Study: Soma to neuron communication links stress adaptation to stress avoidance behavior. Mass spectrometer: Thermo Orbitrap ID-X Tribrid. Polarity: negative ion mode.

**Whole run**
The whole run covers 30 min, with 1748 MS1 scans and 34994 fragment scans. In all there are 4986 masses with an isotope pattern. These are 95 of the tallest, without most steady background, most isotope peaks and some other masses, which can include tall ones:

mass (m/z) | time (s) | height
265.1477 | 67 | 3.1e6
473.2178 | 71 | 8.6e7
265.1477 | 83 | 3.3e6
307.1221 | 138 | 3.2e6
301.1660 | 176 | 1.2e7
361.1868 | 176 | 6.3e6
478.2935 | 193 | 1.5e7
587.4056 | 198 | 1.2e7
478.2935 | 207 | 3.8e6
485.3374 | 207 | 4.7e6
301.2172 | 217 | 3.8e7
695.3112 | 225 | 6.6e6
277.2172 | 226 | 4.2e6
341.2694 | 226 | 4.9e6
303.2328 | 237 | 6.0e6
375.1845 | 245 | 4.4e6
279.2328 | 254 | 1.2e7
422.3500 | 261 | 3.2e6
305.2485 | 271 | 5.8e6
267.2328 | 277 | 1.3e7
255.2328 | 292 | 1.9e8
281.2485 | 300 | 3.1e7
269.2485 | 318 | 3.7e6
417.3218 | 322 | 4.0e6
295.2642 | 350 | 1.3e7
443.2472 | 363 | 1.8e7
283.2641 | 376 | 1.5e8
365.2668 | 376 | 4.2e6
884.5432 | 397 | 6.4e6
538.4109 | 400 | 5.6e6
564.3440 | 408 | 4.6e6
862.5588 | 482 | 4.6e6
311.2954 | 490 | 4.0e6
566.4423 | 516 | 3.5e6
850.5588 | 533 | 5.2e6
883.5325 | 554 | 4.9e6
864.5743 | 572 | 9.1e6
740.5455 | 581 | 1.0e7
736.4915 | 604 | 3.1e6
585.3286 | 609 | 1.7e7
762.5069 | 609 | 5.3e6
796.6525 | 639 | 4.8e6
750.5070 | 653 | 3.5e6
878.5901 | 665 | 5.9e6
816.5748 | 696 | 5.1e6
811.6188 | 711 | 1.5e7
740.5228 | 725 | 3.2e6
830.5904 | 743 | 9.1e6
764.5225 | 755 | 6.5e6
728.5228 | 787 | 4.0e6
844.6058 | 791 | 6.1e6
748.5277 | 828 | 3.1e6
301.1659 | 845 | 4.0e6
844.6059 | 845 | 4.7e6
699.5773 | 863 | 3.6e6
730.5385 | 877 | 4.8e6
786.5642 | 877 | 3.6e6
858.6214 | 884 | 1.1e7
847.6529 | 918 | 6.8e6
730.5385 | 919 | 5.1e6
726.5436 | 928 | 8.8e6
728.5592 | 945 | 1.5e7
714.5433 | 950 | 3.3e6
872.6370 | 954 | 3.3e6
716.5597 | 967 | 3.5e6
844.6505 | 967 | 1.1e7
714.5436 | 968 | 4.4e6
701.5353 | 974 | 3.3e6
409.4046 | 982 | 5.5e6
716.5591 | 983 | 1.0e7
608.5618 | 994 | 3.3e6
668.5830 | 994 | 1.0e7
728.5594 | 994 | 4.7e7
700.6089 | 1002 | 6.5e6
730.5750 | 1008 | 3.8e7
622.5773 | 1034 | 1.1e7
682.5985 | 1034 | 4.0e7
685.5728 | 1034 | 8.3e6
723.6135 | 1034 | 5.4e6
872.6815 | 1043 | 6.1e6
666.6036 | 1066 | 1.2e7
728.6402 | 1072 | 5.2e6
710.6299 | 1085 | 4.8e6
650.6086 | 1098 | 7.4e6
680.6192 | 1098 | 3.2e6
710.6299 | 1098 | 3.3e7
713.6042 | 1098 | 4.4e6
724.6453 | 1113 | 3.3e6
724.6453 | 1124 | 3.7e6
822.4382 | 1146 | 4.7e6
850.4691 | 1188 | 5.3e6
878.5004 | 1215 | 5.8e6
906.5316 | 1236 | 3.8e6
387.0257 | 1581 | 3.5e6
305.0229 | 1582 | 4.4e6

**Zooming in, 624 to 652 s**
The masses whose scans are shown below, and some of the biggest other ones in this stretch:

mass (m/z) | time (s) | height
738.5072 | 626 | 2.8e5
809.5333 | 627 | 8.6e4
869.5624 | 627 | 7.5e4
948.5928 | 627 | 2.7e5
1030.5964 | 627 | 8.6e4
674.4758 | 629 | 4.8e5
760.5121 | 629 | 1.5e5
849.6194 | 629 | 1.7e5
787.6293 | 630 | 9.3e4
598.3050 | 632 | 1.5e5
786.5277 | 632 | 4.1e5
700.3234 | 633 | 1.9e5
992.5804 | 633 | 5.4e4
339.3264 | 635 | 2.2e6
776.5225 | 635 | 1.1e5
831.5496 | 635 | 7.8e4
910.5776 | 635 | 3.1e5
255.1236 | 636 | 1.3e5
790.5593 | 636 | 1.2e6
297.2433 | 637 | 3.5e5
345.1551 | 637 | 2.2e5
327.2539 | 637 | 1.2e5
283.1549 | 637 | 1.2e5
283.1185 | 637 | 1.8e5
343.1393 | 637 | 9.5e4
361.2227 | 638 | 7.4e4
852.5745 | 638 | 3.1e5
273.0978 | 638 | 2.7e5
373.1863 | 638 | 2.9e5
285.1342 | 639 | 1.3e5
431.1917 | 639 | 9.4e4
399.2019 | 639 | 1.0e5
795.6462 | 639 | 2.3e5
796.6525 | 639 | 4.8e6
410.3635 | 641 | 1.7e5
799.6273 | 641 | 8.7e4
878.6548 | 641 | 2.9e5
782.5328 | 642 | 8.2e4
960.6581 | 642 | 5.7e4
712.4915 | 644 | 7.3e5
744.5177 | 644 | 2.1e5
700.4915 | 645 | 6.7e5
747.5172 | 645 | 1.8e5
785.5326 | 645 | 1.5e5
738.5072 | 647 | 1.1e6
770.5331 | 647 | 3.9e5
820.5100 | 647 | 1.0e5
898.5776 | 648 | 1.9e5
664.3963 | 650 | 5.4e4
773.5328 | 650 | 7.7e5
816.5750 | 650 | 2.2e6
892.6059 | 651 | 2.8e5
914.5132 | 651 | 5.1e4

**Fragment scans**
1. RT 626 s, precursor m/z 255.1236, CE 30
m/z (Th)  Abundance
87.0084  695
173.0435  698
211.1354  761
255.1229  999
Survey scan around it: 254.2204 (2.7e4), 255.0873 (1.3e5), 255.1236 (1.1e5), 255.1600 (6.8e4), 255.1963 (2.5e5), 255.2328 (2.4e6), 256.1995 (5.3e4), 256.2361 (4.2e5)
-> Composition C13H19O5-; not identified further. A better scan would help confirm this. The spectrum may be mixed.

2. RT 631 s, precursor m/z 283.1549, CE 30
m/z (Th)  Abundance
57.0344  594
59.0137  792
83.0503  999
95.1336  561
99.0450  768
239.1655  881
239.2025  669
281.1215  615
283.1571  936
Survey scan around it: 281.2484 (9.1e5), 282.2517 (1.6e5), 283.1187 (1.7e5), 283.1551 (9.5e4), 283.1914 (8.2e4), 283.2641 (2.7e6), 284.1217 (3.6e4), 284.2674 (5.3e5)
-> Assigned product ions: 239.1655 C14H23O3-, 99.0450 C5H7O2-, 83.0503 C5H7O-, 59.0137 C2H3O2-, 57.0344 C3H5O-. Composition C15H23O5-; not identified further. (p = 1.00)

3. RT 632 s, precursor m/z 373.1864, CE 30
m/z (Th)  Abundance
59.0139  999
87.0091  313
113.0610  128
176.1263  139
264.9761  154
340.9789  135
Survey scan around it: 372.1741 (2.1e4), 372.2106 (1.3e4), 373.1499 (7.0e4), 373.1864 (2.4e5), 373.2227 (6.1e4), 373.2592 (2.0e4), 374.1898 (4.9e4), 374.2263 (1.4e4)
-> Peaks explained: 113.0610 C6H9O2-, 87.0091 C3H3O3-, 59.0139 C2H3O2-. Tentative composition C18H29O8-. (p = 0.77)

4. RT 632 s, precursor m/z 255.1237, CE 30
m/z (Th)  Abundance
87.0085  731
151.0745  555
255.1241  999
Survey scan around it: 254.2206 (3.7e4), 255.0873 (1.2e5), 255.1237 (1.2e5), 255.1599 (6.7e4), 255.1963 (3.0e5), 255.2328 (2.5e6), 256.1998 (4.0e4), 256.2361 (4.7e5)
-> Composition C13H19O5-; not identified further. A better scan would help confirm this. (p = 0.97) The spectrum may be mixed.

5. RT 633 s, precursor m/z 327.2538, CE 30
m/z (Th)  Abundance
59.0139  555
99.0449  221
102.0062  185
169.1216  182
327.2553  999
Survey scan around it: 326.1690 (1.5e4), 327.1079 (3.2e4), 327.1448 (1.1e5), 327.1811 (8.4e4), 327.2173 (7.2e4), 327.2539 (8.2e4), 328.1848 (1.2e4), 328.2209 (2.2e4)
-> Composition C19H35O4-; not identified further. (p = 0.91)

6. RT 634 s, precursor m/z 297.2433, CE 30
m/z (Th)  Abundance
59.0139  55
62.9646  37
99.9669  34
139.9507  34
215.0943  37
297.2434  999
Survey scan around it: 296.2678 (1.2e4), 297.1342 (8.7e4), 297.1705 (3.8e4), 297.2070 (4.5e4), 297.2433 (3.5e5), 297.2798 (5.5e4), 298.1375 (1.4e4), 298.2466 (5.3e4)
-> Tentative composition C18H33O3-.

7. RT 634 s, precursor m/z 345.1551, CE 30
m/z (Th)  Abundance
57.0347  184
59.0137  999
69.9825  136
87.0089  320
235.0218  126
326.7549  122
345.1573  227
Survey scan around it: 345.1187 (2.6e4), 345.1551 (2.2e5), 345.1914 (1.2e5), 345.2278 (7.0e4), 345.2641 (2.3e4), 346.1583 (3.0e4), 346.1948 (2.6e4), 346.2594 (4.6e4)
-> Fragments: 87.0089 C3H3O3-, 59.0137 C2H3O2-, 57.0347 C3H5O-. Composition C16H25O8-; not identified further. (p = 0.97)

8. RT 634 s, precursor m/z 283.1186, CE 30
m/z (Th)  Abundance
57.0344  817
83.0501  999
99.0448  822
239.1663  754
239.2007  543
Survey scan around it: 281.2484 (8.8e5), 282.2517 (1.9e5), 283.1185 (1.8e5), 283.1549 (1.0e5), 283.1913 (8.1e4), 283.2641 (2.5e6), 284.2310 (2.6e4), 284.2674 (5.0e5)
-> Composition C14H19O6-; not identified further. A better scan would help confirm this. (p = 0.93) The spectrum may be mixed.

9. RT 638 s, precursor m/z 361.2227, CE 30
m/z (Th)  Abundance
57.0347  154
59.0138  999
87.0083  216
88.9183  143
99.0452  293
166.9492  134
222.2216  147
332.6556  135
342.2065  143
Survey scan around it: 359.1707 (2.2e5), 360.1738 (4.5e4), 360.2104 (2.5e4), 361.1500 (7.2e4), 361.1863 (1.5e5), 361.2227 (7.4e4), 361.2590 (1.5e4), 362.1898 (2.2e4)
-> Assigned ions: 99.0452 C5H7O2-, 87.0083 C3H3O3-, 59.0138 C2H3O2-, 57.0347 C3H5O-. Composition C18H33O7-; not identified further. (p = 0.99)

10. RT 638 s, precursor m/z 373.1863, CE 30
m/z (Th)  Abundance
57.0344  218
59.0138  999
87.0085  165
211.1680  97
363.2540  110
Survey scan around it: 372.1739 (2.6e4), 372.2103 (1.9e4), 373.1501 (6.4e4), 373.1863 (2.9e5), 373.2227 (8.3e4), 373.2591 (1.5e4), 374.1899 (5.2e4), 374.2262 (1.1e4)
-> Fragment formulas: 59.0138 C2H3O2-, 57.0344 C3H5O-. Composition C18H29O8-; not identified further. (p = 0.93)

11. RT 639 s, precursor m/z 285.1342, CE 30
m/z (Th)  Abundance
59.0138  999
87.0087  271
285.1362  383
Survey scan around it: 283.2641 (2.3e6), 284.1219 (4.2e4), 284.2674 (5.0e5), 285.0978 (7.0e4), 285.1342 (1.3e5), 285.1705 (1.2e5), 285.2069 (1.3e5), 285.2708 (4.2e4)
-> Peaks explained: 87.0087 C3H3O3-, 59.0138 C2H3O2-. Composition C14H21O6-; not identified further. (p = 0.98)

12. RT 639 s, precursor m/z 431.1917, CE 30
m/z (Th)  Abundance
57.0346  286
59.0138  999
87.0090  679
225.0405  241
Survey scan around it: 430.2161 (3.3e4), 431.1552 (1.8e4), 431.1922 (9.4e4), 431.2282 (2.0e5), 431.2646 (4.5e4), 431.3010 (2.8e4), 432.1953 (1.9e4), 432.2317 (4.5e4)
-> Composition C20H31O10-; not identified further. (p = 0.98)

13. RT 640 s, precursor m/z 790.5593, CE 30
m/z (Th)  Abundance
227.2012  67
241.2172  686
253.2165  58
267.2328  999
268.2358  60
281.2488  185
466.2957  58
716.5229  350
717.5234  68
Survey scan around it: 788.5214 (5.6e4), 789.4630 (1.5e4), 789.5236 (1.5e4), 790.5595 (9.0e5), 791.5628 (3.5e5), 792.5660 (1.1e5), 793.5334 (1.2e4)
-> Fragments: 267.2328 C17H31O2-, 241.2172 C15H29O2-. Lipid: PC 15:0_17:1 (C40H78NO8P, [M+CH3COO]-).

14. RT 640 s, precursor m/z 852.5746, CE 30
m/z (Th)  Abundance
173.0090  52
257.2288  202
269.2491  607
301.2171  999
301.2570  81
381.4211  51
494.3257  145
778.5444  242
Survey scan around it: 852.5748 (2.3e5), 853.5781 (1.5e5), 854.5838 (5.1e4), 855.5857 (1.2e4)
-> Assigned ions: 494.3257 C24H49NO7P-, 301.2171 C20H29O2-, 269.2491 C17H33O2-. Ion C47H83NO10P-, likely [M+CH3COO]- of C45H80NO8P; structure open. (p = 0.96)

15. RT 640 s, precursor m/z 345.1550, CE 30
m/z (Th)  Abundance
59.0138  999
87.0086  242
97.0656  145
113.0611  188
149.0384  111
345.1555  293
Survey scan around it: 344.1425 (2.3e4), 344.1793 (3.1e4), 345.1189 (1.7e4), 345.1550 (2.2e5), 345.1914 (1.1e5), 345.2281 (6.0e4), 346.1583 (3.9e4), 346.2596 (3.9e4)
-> Fragment formulas: 113.0611 C6H9O2-, 87.0086 C3H3O3-, 59.0138 C2H3O2-. Composition C16H25O8-; not identified further. (p = 0.98)

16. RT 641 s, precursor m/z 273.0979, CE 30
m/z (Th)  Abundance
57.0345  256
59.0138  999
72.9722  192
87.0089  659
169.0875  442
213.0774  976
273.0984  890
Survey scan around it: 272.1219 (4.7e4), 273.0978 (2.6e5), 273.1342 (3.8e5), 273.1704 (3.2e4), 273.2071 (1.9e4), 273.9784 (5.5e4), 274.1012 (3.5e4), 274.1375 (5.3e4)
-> Assigned ions: 213.0774 C10H13O5-, 87.0089 C3H3O3-, 59.0138 C2H3O2-. Composition C12H17O7-; not identified further. (p = 0.99)

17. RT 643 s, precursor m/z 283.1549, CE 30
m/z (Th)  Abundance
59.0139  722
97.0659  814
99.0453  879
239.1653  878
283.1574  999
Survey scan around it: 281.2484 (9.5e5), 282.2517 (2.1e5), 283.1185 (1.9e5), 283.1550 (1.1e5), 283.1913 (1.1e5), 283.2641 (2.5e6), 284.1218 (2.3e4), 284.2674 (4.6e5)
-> Composition C15H23O5-; not identified further. (p = 0.93)

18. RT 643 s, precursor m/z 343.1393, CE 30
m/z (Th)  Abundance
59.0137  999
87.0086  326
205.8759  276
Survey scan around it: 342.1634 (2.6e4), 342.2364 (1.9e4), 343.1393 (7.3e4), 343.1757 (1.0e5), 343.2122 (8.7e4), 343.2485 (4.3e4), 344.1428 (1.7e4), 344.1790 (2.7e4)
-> Assigned ions: 87.0086 C3H3O3-, 59.0137 C2H3O2-. Composition C16H23O8-; not identified further. (p = 0.90)

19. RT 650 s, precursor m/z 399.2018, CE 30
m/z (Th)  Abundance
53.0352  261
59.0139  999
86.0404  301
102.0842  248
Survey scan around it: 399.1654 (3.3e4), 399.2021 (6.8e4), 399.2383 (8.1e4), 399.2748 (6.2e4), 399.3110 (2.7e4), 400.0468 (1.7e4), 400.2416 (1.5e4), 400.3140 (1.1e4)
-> Tentative composition C20H31O8-. (p = 0.85) The spectrum may be mixed.

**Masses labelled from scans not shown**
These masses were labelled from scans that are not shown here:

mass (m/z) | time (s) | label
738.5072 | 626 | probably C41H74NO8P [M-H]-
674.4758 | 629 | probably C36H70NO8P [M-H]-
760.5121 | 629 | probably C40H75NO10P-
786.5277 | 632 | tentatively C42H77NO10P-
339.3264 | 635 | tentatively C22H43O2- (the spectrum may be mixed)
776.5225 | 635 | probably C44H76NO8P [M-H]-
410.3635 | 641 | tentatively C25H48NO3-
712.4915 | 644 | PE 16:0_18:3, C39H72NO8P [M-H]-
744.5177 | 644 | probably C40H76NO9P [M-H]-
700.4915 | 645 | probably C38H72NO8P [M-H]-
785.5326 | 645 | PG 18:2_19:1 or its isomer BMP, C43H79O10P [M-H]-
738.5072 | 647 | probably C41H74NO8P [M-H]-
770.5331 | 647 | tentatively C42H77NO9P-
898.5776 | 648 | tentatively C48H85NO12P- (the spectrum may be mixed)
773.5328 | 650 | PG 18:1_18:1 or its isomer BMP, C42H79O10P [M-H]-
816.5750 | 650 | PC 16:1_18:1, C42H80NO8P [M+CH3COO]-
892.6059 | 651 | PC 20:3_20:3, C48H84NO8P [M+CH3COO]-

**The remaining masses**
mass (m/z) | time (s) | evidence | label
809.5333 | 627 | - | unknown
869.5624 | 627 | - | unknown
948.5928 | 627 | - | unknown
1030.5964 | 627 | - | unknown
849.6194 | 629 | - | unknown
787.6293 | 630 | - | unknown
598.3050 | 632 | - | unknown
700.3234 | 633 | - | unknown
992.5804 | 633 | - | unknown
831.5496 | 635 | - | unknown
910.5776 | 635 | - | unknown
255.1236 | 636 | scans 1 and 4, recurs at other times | probably C13H19O5- (the spectrum may be mixed) (perhaps background, or a peak's tail)
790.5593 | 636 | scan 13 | PC 15:0_17:1, C40H78NO8P [M+CH3COO]-
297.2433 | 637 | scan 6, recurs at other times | tentatively C18H33O3- (perhaps background, or a peak's tail)
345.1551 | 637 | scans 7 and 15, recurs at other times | C16H25O8- (perhaps background, or a peak's tail)
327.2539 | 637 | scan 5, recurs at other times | C19H35O4- (perhaps background, or a peak's tail)
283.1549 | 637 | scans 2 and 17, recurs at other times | C15H23O5- (perhaps background, or a peak's tail)
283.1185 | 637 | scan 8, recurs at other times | probably C14H19O6- (the spectrum may be mixed) (perhaps background, or a peak's tail)
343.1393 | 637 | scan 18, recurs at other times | C16H23O8- (perhaps background, or a peak's tail)
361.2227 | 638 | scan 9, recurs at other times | C18H33O7- (perhaps background, or a peak's tail)
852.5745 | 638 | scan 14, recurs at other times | probably C45H80NO8P [M+CH3COO]- (perhaps background, or a peak's tail)
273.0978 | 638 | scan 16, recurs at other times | C12H17O7- (perhaps background, or a peak's tail)
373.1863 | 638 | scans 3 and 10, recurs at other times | tentatively C18H29O8- (perhaps background, or a peak's tail)
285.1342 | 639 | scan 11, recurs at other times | C14H21O6- (perhaps background, or a peak's tail)
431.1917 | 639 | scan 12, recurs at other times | C20H31O10- (perhaps background, or a peak's tail)
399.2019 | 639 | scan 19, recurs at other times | tentatively C20H31O8- (the spectrum may be mixed) (perhaps background, or a peak's tail)
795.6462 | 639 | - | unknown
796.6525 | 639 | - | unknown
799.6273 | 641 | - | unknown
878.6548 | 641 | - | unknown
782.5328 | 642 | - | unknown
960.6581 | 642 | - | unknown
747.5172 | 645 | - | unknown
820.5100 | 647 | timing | probably [M-H+CH3COONa]- of the molecule that gives 738.5072 (C41H74NO8P)
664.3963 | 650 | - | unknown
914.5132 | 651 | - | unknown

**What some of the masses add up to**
- At 647 s, 2 masses probably come from one molecule, C41H74NO8P: 738.5072 [M-H]- and 820.5100 [M-H+CH3COONa]-.